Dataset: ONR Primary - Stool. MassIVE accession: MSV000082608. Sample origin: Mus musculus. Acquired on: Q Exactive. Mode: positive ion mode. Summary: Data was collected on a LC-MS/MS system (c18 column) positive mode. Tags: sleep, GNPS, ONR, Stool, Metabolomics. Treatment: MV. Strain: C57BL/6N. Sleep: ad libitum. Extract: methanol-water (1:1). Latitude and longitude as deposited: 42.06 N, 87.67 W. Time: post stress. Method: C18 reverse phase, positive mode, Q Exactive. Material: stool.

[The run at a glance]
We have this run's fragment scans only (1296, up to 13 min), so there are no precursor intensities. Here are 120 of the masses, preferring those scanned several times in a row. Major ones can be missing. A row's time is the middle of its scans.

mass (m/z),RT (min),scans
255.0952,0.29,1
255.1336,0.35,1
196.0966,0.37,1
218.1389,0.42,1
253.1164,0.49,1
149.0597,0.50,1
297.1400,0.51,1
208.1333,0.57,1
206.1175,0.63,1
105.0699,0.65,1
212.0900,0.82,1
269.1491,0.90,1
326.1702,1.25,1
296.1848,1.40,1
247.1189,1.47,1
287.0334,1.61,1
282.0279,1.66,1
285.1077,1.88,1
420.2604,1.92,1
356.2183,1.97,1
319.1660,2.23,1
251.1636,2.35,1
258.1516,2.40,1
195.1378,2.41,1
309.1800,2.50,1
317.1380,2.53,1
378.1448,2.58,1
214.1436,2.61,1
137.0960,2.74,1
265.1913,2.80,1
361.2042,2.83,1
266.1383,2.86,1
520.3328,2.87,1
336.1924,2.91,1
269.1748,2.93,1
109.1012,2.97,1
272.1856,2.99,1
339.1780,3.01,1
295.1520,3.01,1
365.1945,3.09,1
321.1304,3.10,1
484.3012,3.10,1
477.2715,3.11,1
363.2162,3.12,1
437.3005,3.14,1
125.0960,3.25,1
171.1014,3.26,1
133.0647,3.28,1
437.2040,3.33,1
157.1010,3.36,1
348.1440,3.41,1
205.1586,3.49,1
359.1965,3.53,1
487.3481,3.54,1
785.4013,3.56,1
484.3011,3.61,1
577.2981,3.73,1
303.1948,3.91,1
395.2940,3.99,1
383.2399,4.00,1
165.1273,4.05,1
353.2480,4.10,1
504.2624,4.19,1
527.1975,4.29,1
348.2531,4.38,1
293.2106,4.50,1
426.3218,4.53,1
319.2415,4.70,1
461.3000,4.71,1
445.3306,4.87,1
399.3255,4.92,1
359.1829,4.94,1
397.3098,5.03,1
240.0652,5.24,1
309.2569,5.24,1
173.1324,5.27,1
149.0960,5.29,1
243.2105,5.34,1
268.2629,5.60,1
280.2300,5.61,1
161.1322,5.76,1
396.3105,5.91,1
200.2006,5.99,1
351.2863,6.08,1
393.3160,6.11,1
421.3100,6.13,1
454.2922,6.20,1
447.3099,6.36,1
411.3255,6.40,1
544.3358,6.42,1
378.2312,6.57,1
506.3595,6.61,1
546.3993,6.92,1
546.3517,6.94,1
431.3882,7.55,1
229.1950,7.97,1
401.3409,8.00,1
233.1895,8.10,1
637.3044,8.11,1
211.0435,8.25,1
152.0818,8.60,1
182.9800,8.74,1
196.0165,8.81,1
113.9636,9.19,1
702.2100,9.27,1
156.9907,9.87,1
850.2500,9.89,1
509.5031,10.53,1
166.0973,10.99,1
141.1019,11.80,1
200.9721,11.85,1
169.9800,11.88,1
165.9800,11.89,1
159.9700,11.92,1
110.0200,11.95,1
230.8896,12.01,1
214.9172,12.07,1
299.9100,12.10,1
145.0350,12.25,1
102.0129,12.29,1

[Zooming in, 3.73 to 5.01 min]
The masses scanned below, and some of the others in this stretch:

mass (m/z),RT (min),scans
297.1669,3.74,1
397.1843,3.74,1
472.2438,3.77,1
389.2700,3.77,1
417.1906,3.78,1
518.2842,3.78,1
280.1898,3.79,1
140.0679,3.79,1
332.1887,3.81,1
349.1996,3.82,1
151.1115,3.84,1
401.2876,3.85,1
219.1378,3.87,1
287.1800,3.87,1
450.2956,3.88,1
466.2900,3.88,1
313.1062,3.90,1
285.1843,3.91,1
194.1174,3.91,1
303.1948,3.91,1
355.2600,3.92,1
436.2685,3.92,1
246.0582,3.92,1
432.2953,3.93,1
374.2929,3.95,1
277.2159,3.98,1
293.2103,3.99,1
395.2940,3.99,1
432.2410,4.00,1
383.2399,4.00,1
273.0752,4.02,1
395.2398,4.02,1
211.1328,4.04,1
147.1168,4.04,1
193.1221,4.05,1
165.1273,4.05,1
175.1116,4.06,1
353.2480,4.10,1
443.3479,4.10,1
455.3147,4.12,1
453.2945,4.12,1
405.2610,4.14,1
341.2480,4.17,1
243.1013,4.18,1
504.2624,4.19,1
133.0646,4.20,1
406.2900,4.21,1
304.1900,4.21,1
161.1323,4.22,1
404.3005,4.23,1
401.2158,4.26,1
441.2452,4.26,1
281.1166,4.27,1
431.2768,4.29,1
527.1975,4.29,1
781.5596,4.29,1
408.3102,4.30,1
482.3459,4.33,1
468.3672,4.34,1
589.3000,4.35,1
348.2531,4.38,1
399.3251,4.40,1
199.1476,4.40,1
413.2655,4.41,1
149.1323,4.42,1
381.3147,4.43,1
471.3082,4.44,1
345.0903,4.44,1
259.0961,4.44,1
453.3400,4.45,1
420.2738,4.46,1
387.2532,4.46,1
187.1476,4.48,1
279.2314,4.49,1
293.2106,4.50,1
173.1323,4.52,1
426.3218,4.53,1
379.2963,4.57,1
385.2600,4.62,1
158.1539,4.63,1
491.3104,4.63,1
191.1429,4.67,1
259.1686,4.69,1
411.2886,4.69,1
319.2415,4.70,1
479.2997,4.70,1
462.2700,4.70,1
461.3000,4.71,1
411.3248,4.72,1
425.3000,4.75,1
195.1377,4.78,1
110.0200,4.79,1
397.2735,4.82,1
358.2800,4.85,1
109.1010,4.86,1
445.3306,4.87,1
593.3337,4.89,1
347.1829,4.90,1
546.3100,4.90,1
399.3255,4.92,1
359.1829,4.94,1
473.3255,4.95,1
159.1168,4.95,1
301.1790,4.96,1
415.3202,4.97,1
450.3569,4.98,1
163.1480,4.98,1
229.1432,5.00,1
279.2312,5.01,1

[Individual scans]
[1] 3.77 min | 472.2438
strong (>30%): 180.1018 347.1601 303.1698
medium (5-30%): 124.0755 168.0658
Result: Ion formula probably C25H34N3O6+. Another ion of the same compound would help confirm this. (p = 0.81).
Peaks:
- m/z 124.0755 C7H10NO+
- m/z 168.0658 C8H10NO3+
- m/z 180.1018 C10H14NO2+
- m/z 303.1698 C17H23N2O3+ (loss of C8H11NO3)
- m/z 347.1601 C18H23N2O5+ (loss of C7H11NO)

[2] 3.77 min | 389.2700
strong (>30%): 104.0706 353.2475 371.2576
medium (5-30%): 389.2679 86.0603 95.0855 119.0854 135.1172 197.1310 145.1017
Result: Ion formula probably C24H37O4+. (p = 0.76). Likely class: Steroids and steroid derivatives.
Peaks:
- m/z 95.0855 C7H11+
- m/z 119.0854 C9H11+
- m/z 135.1172 C10H15+
- m/z 145.1017 C11H13+
- m/z 353.2475 C24H33O2+ (loss of 2 H2O)
- m/z 371.2576 C24H35O3+ (loss of H2O)
- m/z 389.2679 C24H37O4+ precursor

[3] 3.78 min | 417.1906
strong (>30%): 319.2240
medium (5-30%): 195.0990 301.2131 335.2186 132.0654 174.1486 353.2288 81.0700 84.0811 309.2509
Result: Likely formula C18H34O7S ([M+Na]+, ion C18H34NaO7S+). This scan alone may not settle the call. (p = 0.72).
Peaks:
- m/z 81.0700 C6H9+
- m/z 195.0990 C9H16NaO3+
- m/z 319.2240 C18H32NaO3+ (loss of H2O4S)
- m/z 335.2186 C18H32NaO4+ (loss of H2O3S)
- m/z 353.2288 C18H34NaO5+ (loss of O2S)

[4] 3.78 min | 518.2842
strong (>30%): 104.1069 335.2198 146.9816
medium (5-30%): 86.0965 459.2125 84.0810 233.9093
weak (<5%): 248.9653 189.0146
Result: Likely formula C23H46NO8P ([M+Na]+, ion C23H46NNaO8P+). (p = 0.81). Likely class: Glycerophospholipids.
Peaks:
- m/z 84.0810 C5H10N+
- m/z 86.0965 C5H12N+
- m/z 104.1069 C5H14NO+
- m/z 146.9816 C2H5NaO4P+
- m/z 335.2198 C18H32NaO4+ (loss of C5H14NO4P)
- m/z 459.2125 C20H37NaO8P+ (loss of C3H9N)

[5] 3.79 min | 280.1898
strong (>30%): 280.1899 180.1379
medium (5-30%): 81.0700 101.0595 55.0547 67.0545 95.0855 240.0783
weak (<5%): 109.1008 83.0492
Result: Ion formula probably C16H26NO3+. (p = 0.78).
Peaks:
- m/z 55.0547 C4H7+
- m/z 67.0545 C5H7+
- m/z 81.0700 C6H9+ (loss of C10H17NO3)
- m/z 83.0492 C5H7O+ (loss of C11H19NO2)
- m/z 95.0855 C7H11+ (loss of C9H15NO3)
- m/z 101.0595 C5H9O2+ (loss of C11H17NO)
- m/z 109.1008 C8H13+ (loss of C8H13NO3)
- m/z 180.1379 C11H18NO+ (loss of C5H8O2)
- m/z 280.1899 C16H26NO3+ precursor

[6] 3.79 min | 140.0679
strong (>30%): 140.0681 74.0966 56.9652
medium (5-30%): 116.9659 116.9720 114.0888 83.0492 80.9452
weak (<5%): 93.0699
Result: Ion formula probably C5H11NNaO2+. The call may need more than this one scan. Much of the strong signal is not assigned to this ion.

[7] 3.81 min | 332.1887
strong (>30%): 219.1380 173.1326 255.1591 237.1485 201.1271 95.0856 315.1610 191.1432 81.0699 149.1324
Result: Ion formula C16H30NO4S+; adduct and structure open. (p = 0.90).
Peaks:
- m/z 81.0699 C6H9+
- m/z 95.0856 C7H11+
- m/z 149.1324 C11H17+ (loss of C5H13NO4S)
- m/z 173.1326 C13H17+
- m/z 191.1432 C13H19O+
- m/z 201.1271 C14H17O+
- m/z 219.1380 C14H19O2+
- m/z 237.1485 C14H21O3+
- m/z 255.1591 C14H23O4+ (loss of C2H7NS)
- m/z 315.1610 C16H27O4S+ (loss of NH3)

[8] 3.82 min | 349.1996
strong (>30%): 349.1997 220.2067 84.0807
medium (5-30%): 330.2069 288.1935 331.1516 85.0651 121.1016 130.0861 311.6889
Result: Small ions: 130.0861 C6H12NO2+, 121.1016 C9H13+, 85.0651 C5H9O+, 84.0807 C5H10N+. No formula scored well. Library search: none.

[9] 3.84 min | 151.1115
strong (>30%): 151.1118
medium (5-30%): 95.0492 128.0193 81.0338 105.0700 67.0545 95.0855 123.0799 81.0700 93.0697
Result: Ion formula C10H15O+; adduct and structure open. (p = 1.00).
Peaks:
- m/z 67.0545 C5H7+ (loss of C5H8O)
- m/z 81.0338 C5H5O+ (loss of C5H10)
- m/z 81.0700 C6H9+ (loss of C4H6O)
- m/z 93.0697 C7H9+ (loss of C3H6O)
- m/z 95.0492 C6H7O+ (loss of C4H8)
- m/z 95.0855 C7H11+ (loss of C3H4O)
- m/z 105.0700 C8H9+ (loss of C2H6O)
- m/z 123.0799 C8H11O+ (loss of C2H4)
- m/z 151.1118 C10H15O+ precursor
Ranked candidates for C10H16O2 [M+H-H2O]+:
- (5-pentylfuran-2-yl)methanol, CCCCCc1ccc(CO)o1 (5%)
- Jasmine lactone, CCC=CCC1CCCC(=O)O1 (5%)
- 4,5-Epoxy-(E)-2-decenal, CCCCCC1OC1C=CC=O (3%)
- none of these (87%)

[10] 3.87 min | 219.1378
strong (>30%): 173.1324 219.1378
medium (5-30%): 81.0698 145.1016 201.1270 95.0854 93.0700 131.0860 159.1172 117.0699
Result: Ion formula C14H19O2+; adduct and structure open. (p = 1.00).
Peaks:
- m/z 81.0698 C6H9+ (loss of C8H10O2)
- m/z 93.0700 C7H9+ (loss of C7H10O2)
- m/z 95.0854 C7H11+ (loss of C7H8O2)
- m/z 117.0699 C9H9+ (loss of C5H10O2)
- m/z 131.0860 C10H11+ (loss of C4H8O2)
- m/z 145.1016 C11H13+ (loss of C3H6O2)
- m/z 159.1172 C12H15+ (loss of C2H4O2)
- m/z 173.1324 C13H17+ (loss of CH2O2)
- m/z 201.1270 C14H17O+ (loss of H2O)
- m/z 219.1378 C14H19O2+ precursor

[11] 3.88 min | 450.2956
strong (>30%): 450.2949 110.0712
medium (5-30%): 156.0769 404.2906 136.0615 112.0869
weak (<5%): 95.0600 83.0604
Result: Likely formula C24H39N3O5 ([M+H]+, ion C24H40N3O5+). (p = 0.76). Likely class: Carboxylic acids and derivatives.
Peaks:
- m/z 83.0604 C4H7N2+
- m/z 95.0600 C5H7N2+
- m/z 110.0712 C5H8N3+
- m/z 112.0869 C5H10N3+
- m/z 156.0769 C6H10N3O2+
- m/z 404.2906 C23H38N3O3+ (loss of CH2O2)
- m/z 450.2949 C24H40N3O5+ precursor

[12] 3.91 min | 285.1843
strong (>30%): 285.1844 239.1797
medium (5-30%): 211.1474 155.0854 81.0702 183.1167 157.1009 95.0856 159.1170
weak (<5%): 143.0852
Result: Ion formula C19H25O2+; adduct and structure open. (p = 1.00).
Peaks:
- m/z 81.0702 C6H9+
- m/z 95.0856 C7H11+ (loss of C12H14O2)
- m/z 143.0852 C11H11+ (loss of C8H14O2)
- m/z 155.0854 C12H11+ (loss of C7H14O2)
- m/z 157.1009 C12H13+ (loss of C7H12O2)
- m/z 159.1170 C12H15+ (loss of C7H10O2)
- m/z 183.1167 C14H15+ (loss of C5H10O2)
- m/z 211.1474 C16H19+ (loss of C3H6O2)
- m/z 239.1797 C18H23+ (loss of CH2O2)
- m/z 285.1844 C19H25O2+ precursor

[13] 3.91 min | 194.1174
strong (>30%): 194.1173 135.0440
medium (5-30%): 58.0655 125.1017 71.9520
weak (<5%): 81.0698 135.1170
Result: Ion formula C11H16NO2+; adduct and structure open. (p = 1.00).
Peaks:
- m/z 58.0655 C3H8N+ (loss of C8H8O2)
- m/z 81.0698 C6H9+ (loss of C5H7NO2)
- m/z 135.0440 C8H7O2+ (loss of C3H9N)
- m/z 135.1170 C10H15+ (loss of CHNO2)
- m/z 194.1173 C11H16NO2+ precursor

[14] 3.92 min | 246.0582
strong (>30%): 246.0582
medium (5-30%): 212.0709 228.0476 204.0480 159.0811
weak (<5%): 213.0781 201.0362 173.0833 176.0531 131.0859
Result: Likely formula C13H11NO2S ([M+H]+, ion C13H12NO2S+). (p = 0.97).
Peaks:
- m/z 131.0859 C10H11+ (loss of C3HNO2S)
- m/z 159.0811 C11H11O+ (loss of C2HNOS)
- m/z 173.0833 C11H11NO+•
- m/z 176.0531 C10H10NS+ (loss of C3H2O2)
- m/z 201.0362 C12H9OS+ (loss of CH3NO)
- m/z 204.0480 C11H10NOS+ (loss of C2H2O)
- m/z 212.0709 C13H10NO2+ (loss of H2S)
- m/z 213.0781 C13H11NO2+•
- m/z 228.0476 C13H10NOS+ (loss of H2O)
- m/z 246.0582 C13H12NO2S+ precursor

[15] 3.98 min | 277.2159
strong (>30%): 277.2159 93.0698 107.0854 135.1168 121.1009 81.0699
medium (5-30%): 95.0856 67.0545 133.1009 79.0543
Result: Ion formula C18H29O2+; adduct and structure open. (p = 1.00).
Peaks:
- m/z 67.0545 C5H7+
- m/z 79.0543 C6H7+ (loss of C12H22O2)
- m/z 81.0699 C6H9+ (loss of C12H20O2)
- m/z 93.0698 C7H9+ (loss of C11H20O2)
- m/z 95.0856 C7H11+ (loss of C11H18O2)
- m/z 107.0854 C8H11+ (loss of C10H18O2)
- m/z 121.1009 C9H13+ (loss of C9H16O2)
- m/z 133.1009 C10H13+ (loss of C8H16O2)
- m/z 135.1168 C10H15+ (loss of C8H14O2)
- m/z 277.2159 C18H29O2+ precursor

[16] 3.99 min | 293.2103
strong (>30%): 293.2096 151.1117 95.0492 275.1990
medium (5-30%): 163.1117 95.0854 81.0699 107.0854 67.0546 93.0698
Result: Ion formula C18H29O3+; adduct and structure open. (p = 1.00).
Peaks:
- m/z 67.0546 C5H7+
- m/z 81.0699 C6H9+
- m/z 93.0698 C7H9+
- m/z 95.0492 C6H7O+ (loss of C12H22O2)
- m/z 95.0854 C7H11+ (loss of C11H18O3)
- m/z 107.0854 C8H11+ (loss of C10H18O3)
- m/z 151.1117 C10H15O+ (loss of C8H14O2)
- m/z 163.1117 C11H15O+ (loss of C7H14O2)
- m/z 293.2096 C18H29O3+ precursor

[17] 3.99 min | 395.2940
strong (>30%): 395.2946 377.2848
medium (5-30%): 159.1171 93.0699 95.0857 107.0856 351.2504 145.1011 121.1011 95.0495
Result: Ion formula C27H39O2+; adduct and structure open. (p = 0.93).
Peaks:
- m/z 93.0699 C7H9+
- m/z 95.0495 C6H7O+
- m/z 95.0857 C7H11+
- m/z 107.0856 C8H11+
- m/z 121.1011 C9H13+
- m/z 145.1011 C11H13+
- m/z 159.1171 C12H15+
- m/z 377.2848 C27H37O+ (loss of H2O)
- m/z 395.2946 C27H39O2+ precursor

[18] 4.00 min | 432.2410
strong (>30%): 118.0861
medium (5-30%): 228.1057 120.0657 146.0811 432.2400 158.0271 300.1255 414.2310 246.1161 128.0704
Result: C21H38NO6S+ fits the precursor's mass; [M+H]+ of C21H37NO6S. Structure not assigned.
Peaks:
- m/z 118.0861 C5H12NO2+
- m/z 120.0657 C4H10NO3+
- m/z 128.0704 C6H10NO2+
- m/z 146.0811 C6H12NO3+
- m/z 158.0271 C6H8NO2S+
- m/z 228.1057 C11H18NO2S+
- m/z 246.1161 C11H20NO3S+ (loss of C10H18O3)
- m/z 300.1255 C14H22NO4S+ (loss of C7H16O2)
- m/z 414.2310 C21H36NO5S+ (loss of H2O)
- m/z 432.2400 C21H38NO6S+ precursor

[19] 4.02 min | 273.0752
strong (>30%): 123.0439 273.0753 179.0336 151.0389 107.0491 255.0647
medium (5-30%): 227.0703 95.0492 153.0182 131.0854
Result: Likely formula C15H12O5 ([M+H]+, ion C15H13O5+). (p = 0.97). Likely class: Isoflavonoids.
Peaks:
- m/z 95.0492 C6H7O+ (loss of C9H6O4)
- m/z 107.0491 C7H7O+ (loss of C8H6O4)
- m/z 123.0439 C7H7O2+ (loss of C8H6O3)
- m/z 151.0389 C8H7O3+ (loss of C7H6O2)
- m/z 153.0182 C7H5O4+ (loss of C8H8O)
- m/z 179.0336 C9H7O4+ (loss of C6H6O)
- m/z 227.0703 C14H11O3+ (loss of CH2O2)
- m/z 255.0647 C15H11O4+ (loss of H2O)
- m/z 273.0753 C15H13O5+ precursor
Ranked candidates for C15H12O5 [M+H]+:
- BIDD:ER0071, O=C1c2c(O)cc(O)cc2OCC1c1ccc(O)cc1 (52%)
- 6-Hydroxydihydrodaidzein, O=C1c2cc(O)c(O)cc2OCC1c1ccc(O)cc1 (18%)
- 8-Hydroxydihydrodaidzein, O=C1c2ccc(O)c(O)c2OCC1c1ccc(O)cc1 (5%)
- 7,8-dihydroxy-3-(4-hydroxyphenyl)-3,4-dihydrochromen-2-one, O=C1Oc2c(ccc(O)c2O)CC1c1ccc(O)cc1 (4%)
- none of these (21%)

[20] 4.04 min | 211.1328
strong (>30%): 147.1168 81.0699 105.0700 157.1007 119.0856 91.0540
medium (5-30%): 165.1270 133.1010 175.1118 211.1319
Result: Ion formula C12H19O3+; adduct and structure open. (p = 1.00).
Peaks:
- m/z 81.0699 C6H9+ (loss of C6H10O3)
- m/z 91.0540 C7H7+ (loss of C5H12O3)
- m/z 105.0700 C8H9+ (loss of C4H10O3)
- m/z 119.0856 C9H11+ (loss of C3H8O3)
- m/z 133.1010 C10H13+ (loss of C2H6O3)
- m/z 147.1168 C11H15+ (loss of CH2O2 + H2O)
- m/z 157.1007 C12H13+ (loss of 3 H2O)
- m/z 165.1270 C11H17O+ (loss of CH2O2)
- m/z 175.1118 C12H15O+ (loss of 2 H2O)
- m/z 211.1319 C12H19O3+ precursor

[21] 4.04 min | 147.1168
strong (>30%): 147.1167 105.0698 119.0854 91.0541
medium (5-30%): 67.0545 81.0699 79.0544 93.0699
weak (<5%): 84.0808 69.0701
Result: Ion formula C11H15+; adduct and structure open. (p = 1.00).
Peaks:
- m/z 67.0545 C5H7+ (loss of C6H8)
- m/z 69.0701 C5H9+ (loss of C6H6)
- m/z 79.0544 C6H7+ (loss of C5H8)
- m/z 81.0699 C6H9+ (loss of C5H6)
- m/z 91.0541 C7H7+ (loss of C4H8)
- m/z 93.0699 C7H9+ (loss of C4H6)
- m/z 105.0698 C8H9+ (loss of C3H6)
- m/z 119.0854 C9H11+ (loss of C2H4)
- m/z 147.1167 C11H15+ precursor

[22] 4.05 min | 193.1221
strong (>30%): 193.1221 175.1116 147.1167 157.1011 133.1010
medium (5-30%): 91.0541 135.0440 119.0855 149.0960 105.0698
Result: Ion formula C12H17O2+; adduct and structure open. (p = 1.00).
Peaks:
- m/z 91.0541 C7H7+ (loss of C5H10O2)
- m/z 105.0698 C8H9+ (loss of C4H8O2)
- m/z 119.0855 C9H11+ (loss of C3H6O2)
- m/z 133.1010 C10H13+ (loss of C2H4O2)
- m/z 135.0440 C8H7O2+ (loss of C4H10)
- m/z 147.1167 C11H15+ (loss of CH2O2)
- m/z 149.0960 C10H13O+ (loss of C2H4O)
- m/z 157.1011 C12H13+ (loss of 2 H2O)
- m/z 175.1116 C12H15O+ (loss of H2O)
- m/z 193.1221 C12H17O2+ precursor

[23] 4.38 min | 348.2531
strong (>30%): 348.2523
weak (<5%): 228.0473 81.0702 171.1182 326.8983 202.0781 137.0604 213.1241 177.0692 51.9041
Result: Ion formula probably C21H34NO3+.

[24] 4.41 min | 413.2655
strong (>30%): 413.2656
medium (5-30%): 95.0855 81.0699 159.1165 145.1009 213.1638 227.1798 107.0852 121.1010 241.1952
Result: Ion formula probably C24H38NaO4+. This scan alone may not settle the call. (p = 0.75).
Peaks:
- m/z 81.0699 C6H9+
- m/z 95.0855 C7H11+
- m/z 107.0852 C8H11+
- m/z 121.1010 C9H13+
- m/z 145.1009 C11H13+
- m/z 159.1165 C12H15+
- m/z 213.1638 C16H21+
- m/z 227.1798 C17H23+ (loss of C7H15NaO4)
- m/z 241.1952 C18H25+ (loss of C6H13NaO4)
- m/z 413.2656 C24H38NaO4+ precursor

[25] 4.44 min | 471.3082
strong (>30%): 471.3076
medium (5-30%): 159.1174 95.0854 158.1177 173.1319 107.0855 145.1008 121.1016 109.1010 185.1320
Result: Likely formula C29H42O5 ([M+H]+, ion C29H43O5+). This scan alone may not settle the call. (p = 0.79).
Peaks:
- m/z 95.0854 C7H11+
- m/z 107.0855 C8H11+
- m/z 109.1010 C8H13+
- m/z 121.1016 C9H13+
- m/z 145.1008 C11H13+
- m/z 159.1174 C12H15+
- m/z 173.1319 C13H17+
- m/z 185.1320 C14H17+
- m/z 471.3076 C29H43O5+ precursor

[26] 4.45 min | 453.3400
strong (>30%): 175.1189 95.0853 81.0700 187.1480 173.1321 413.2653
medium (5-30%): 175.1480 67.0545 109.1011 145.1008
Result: Small ions: 173.1321 C13H17+, 145.1008 C11H13+, 109.1011 C8H13+, 95.0853 C7H11+, 81.0700 C6H9+, 67.0545 C5H7+. No formula scored well. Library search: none.

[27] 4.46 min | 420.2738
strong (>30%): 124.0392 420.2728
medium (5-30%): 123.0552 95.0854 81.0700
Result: Candidate ion formulas, none certain: C24H38NO5+ 0.75. Assuming C24H38NO5+: peaks explained: 95.0854 C7H11+, 81.0700 C6H9+. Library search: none.

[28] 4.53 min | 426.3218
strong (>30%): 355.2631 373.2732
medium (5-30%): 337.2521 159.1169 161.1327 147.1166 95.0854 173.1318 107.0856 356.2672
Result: [M+NH4]+ of C24H40O5, probably Muricholic acid, CC(CCC(=O)O)C1CCC2C3C(O)C(O)C4CC(O)CCC4(C)C3CCC12C. (p = 0.73). Likely class: Steroids and steroid derivatives.
Peaks:
- m/z 95.0854 C7H11+
- m/z 107.0856 C8H11+
- m/z 147.1166 C11H15+
- m/z 159.1169 C12H15+
- m/z 161.1327 C12H17+
- m/z 173.1318 C13H17+
- m/z 337.2521 C24H33O+
- m/z 355.2631 C24H35O2+
- m/z 373.2732 C24H37O3+ (loss of 2 H2O + NH3)
Ranked candidates for C24H40O5 [M+NH4]+:
- Muricholic acid, CC(CCC(=O)O)C1CCC2C3C(O)C(O)C4CC(O)CCC4(C)C3CCC12C (73%)
- CC(CCC(=O)O)C1CCC2C3C(O)CC4CC(O)CCC4(C)C3C(O)CC12C (5%)
- none of these (22%)

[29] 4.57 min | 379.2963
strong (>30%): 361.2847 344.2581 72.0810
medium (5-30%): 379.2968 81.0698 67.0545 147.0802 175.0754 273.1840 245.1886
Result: Likely formula C22H38N2O3 ([M+H]+, ion C22H39N2O3+). (p = 0.89).
Peaks:
- m/z 67.0545 C5H7+
- m/z 72.0810 C4H10N+
- m/z 81.0698 C6H9+
- m/z 147.0802 C10H11O+
- m/z 175.0754 C11H11O2+
- m/z 344.2581 C22H34NO2+ (loss of H2O + NH3)
- m/z 361.2847 C22H37N2O2+ (loss of H2O)
- m/z 379.2968 C22H39N2O3+ precursor

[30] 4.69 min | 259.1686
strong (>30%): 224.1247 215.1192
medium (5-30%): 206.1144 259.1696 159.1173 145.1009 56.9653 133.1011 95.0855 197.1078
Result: Ion formula probably C17H23O2+. Much of the strong signal is not assigned to this ion.

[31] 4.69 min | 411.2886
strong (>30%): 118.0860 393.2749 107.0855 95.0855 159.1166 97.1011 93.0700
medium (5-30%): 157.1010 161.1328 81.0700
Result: Small ions: 161.1328 C12H17+, 159.1166 C12H15+, 157.1010 C12H13+, 118.0860 C5H12NO2+, 107.0855 C8H11+, 97.1011 C7H13+, 95.0855 C7H11+, 93.0700 C7H9+, 81.0700 C6H9+. No formula scored well. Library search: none.

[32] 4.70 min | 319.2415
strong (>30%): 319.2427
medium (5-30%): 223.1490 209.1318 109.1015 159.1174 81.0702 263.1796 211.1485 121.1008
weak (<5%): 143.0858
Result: Ion formula probably C24H31+. (p = 0.77).
Peaks:
- m/z 81.0702 C6H9+
- m/z 109.1015 C8H13+
- m/z 121.1008 C9H13+ (loss of C15H18)
- m/z 143.0858 C11H11+ (loss of C13H20)
- m/z 159.1174 C12H15+ (loss of C12H16)
- m/z 209.1318 C16H17+ (loss of C8H14)
- m/z 211.1485 C16H19+ (loss of C8H12)
- m/z 223.1490 C17H19+ (loss of C7H12)
- m/z 263.1796 C20H23+ (loss of C4H8)
- m/z 319.2427 C24H31+ precursor

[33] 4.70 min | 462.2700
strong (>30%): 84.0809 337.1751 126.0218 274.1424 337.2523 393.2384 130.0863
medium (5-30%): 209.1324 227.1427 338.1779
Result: Small ions: 130.0863 C6H12NO2+, 84.0809 C5H10N+. No formula scored well. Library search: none.

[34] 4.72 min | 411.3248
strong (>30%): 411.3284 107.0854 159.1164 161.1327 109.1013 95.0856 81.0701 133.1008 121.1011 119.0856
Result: Small ions: 161.1327 C12H17+, 159.1164 C12H15+, 133.1008 C10H13+, 121.1011 C9H13+, 119.0856 C9H11+, 109.1013 C8H13+, 107.0854 C8H11+, 95.0856 C7H11+, 81.0701 C6H9+. No formula scored well. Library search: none.

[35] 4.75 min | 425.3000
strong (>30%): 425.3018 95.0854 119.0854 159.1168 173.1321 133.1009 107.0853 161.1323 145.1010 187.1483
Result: Small ions: 173.1321 C13H17+, 161.1323 C12H17+, 159.1168 C12H15+, 145.1010 C11H13+, 133.1009 C10H13+, 119.0854 C9H11+, 107.0853 C8H11+, 95.0854 C7H11+. No formula scored well. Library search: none.

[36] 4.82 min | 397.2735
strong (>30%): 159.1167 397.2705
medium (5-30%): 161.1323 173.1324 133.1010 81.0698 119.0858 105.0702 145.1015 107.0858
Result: Candidate ion formulas, none certain: C26H37O3+ 0.89. Assuming C26H37O3+: fragments: 173.1324 C13H17+, 161.1323 C12H17+, 159.1167 C12H15+, 145.1015 C11H13+, 133.1010 C10H13+, 119.0858 C9H11+, 107.0858 C8H11+, 105.0702 C8H9+, 81.0698 C6H9+. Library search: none.

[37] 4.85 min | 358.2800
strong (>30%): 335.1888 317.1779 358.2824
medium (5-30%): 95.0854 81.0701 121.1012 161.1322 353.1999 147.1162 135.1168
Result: Small ions: 147.1162 C11H15+, 135.1168 C10H15+, 121.1012 C9H13+, 95.0854 C7H11+, 81.0701 C6H9+. No formula scored well. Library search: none.

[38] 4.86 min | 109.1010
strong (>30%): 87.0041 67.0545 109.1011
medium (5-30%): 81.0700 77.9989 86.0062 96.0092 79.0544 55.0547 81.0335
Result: Ion formula C8H13+; adduct and structure open.

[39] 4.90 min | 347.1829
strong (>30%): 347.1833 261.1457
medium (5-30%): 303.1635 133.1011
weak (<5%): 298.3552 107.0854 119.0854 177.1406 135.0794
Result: Ion formula probably C18H28NaO5+. This scan alone may not settle the call. (p = 0.80).
Peaks:
- m/z 107.0854 C8H11+
- m/z 119.0854 C9H11+
- m/z 133.1011 C10H13+
- m/z 135.0794 C9H11O+
- m/z 261.1457 C14H22NaO3+ (loss of C4H6O2)
- m/z 347.1833 C18H28NaO5+ precursor

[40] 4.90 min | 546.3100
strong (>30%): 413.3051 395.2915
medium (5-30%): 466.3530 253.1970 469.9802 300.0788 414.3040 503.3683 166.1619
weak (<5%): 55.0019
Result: Ion formula probably C27H48NO8S+.

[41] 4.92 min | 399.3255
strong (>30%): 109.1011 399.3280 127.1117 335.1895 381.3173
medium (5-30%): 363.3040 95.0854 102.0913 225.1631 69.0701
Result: Losses from the precursor: 2 H2O to 363.3040. Small ions: 127.1117 C8H15O+, 109.1011 C8H13+, 102.0913 C5H12NO+, 95.0854 C7H11+, 69.0701 C5H9+. No formula scored well. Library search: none.

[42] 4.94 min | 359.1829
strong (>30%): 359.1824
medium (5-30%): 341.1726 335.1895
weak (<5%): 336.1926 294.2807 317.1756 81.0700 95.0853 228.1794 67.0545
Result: Ion formula probably C19H28NaO5+. (p = 0.60).
Peaks:
- m/z 67.0545 C5H7+
- m/z 81.0700 C6H9+
- m/z 95.0853 C7H11+
- m/z 317.1756 C19H25O4+
- m/z 341.1726 C19H26NaO4+ (loss of H2O)
- m/z 359.1824 C19H28NaO5+ precursor

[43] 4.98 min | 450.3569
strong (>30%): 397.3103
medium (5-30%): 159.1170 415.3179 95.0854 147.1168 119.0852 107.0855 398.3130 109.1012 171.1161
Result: Likely formula C27H44O4 ([M+NH4]+, ion C27H48NO4+). (p = 0.86). Likely class: Steroids and steroid derivatives.
Peaks:
- m/z 95.0854 C7H11+
- m/z 107.0855 C8H11+
- m/z 109.1012 C8H13+
- m/z 119.0852 C9H11+
- m/z 147.1168 C11H15+
- m/z 159.1170 C12H15+
- m/z 171.1161 C13H15+
- m/z 397.3103 C27H41O2+ (loss of 2 H2O + NH3)
Ranked candidates for C27H44O4 [M+NH4]+:
- 3beta,7alpha-Dihydroxy-5-cholestenoate, CC(CCCC(C)C1CCC2C3C(O)C=C4CC(O)CCC4(C)C3CCC12C)C(=O)O (17%)
- CC(CCCC(C)C1CCC2C3=CCC4CC(O)CCC4(C)C3CC(O)C21C)C(=O)O (in silico) (3%)
- none of these (80%)

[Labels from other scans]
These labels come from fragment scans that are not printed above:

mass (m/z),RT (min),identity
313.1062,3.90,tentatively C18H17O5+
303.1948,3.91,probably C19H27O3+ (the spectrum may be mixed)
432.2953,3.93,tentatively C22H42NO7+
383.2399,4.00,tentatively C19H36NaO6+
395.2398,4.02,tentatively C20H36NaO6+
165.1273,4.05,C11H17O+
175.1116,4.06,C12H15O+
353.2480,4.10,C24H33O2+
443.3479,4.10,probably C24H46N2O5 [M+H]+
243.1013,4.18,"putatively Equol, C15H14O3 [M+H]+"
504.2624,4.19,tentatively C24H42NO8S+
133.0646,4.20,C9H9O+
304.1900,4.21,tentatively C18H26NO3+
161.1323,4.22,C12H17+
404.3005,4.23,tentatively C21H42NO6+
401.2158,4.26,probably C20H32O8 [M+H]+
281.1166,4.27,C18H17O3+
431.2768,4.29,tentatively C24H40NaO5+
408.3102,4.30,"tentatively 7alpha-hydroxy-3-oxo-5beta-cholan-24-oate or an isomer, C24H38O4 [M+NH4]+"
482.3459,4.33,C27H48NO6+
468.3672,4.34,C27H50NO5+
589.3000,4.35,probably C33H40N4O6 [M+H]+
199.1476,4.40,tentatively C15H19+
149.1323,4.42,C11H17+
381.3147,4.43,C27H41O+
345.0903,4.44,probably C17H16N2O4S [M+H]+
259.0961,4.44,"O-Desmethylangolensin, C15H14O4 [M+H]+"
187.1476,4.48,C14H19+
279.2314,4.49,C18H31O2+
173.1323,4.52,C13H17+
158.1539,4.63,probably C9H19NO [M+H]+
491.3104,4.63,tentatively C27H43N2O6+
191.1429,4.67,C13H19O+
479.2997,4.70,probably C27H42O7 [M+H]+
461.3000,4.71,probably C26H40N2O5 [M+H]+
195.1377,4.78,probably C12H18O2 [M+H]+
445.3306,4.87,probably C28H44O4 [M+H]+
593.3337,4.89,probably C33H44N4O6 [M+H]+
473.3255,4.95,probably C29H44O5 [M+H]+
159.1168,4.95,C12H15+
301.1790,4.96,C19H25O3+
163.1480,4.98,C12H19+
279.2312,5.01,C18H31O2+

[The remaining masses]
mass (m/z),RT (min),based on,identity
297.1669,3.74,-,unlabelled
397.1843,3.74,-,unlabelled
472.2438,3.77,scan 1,tentatively C25H34N3O6+
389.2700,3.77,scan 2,tentatively C24H37O4+
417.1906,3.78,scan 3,probably C18H34O7S [M+Na]+
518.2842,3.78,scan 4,probably C23H46NO8P [M+Na]+
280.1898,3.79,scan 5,tentatively C16H26NO3+
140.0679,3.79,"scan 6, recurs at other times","tentatively C5H11NNaO2+ (the spectrum may be mixed) (perhaps background, or a peak's tail)"
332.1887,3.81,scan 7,C16H30NO4S+
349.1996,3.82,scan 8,unlabelled
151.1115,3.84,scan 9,C10H15O+
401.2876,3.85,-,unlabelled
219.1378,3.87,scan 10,C14H19O2+
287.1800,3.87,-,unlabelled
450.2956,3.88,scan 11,probably C24H39N3O5 [M+H]+
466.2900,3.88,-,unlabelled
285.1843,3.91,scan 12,C19H25O2+
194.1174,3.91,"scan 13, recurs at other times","C11H16NO2+ (perhaps background, or a peak's tail)"
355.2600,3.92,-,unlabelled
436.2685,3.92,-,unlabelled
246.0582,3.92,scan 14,probably C13H11NO2S [M+H]+
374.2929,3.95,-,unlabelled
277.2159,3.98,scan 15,C18H29O2+
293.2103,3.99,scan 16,C18H29O3+
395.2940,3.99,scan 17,C27H39O2+
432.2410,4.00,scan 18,probably C21H37NO6S [M+H]+
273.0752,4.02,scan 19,probably C15H12O5 [M+H]+
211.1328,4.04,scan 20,C12H19O3+
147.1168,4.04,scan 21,C11H15+
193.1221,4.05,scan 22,C12H17O2+
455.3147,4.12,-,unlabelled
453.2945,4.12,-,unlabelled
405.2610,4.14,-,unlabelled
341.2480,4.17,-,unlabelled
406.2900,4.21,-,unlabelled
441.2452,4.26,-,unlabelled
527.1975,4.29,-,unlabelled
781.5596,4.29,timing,probably [2M+H]+ of the molecule that gives 408.3102 (tentatively 7alpha-hydroxy-3-oxo-5beta-cholan-24-oate or an isomer)
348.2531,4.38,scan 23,tentatively C21H34NO3+
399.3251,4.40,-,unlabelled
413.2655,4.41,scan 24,tentatively C24H38NaO4+
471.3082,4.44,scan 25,probably C29H42O5 [M+H]+
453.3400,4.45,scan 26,unlabelled
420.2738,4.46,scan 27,unlabelled
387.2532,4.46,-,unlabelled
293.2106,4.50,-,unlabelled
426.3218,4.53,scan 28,"likely Muricholic acid, C24H40O5 [M+NH4]+"
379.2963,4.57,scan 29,probably C22H38N2O3 [M+H]+
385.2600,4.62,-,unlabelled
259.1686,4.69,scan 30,tentatively C17H23O2+ (the spectrum may be mixed)
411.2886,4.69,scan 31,unlabelled
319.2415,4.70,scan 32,tentatively C24H31+
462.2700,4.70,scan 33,unlabelled
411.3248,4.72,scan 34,unlabelled
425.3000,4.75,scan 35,unlabelled
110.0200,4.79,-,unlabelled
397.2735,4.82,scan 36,unlabelled
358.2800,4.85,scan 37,unlabelled
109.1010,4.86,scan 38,probably C8H13+
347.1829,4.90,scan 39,tentatively C18H28NaO5+
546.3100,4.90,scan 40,tentatively C27H48NO8S+
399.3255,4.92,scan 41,unlabelled
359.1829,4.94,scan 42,tentatively C19H28NaO5+
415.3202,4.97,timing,probably [M+H-H2O]+ of the molecule that gives 450.3569 (C27H44O4)
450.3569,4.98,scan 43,probably C27H44O4 [M+NH4]+
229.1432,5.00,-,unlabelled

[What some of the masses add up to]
- At 4.30 min, 2 masses probably come from one molecule, tentatively 7alpha-hydroxy-3-oxo-5beta-cholan-24-oate or an isomer (C24H38O4): 408.3102 [M+NH4]+ and 781.5596 [2M+H]+.
- At 4.98 min, 2 masses probably come from one molecule, C27H44O4: 450.3569 [M+NH4]+ and 415.3202 [M+H-H2O]+.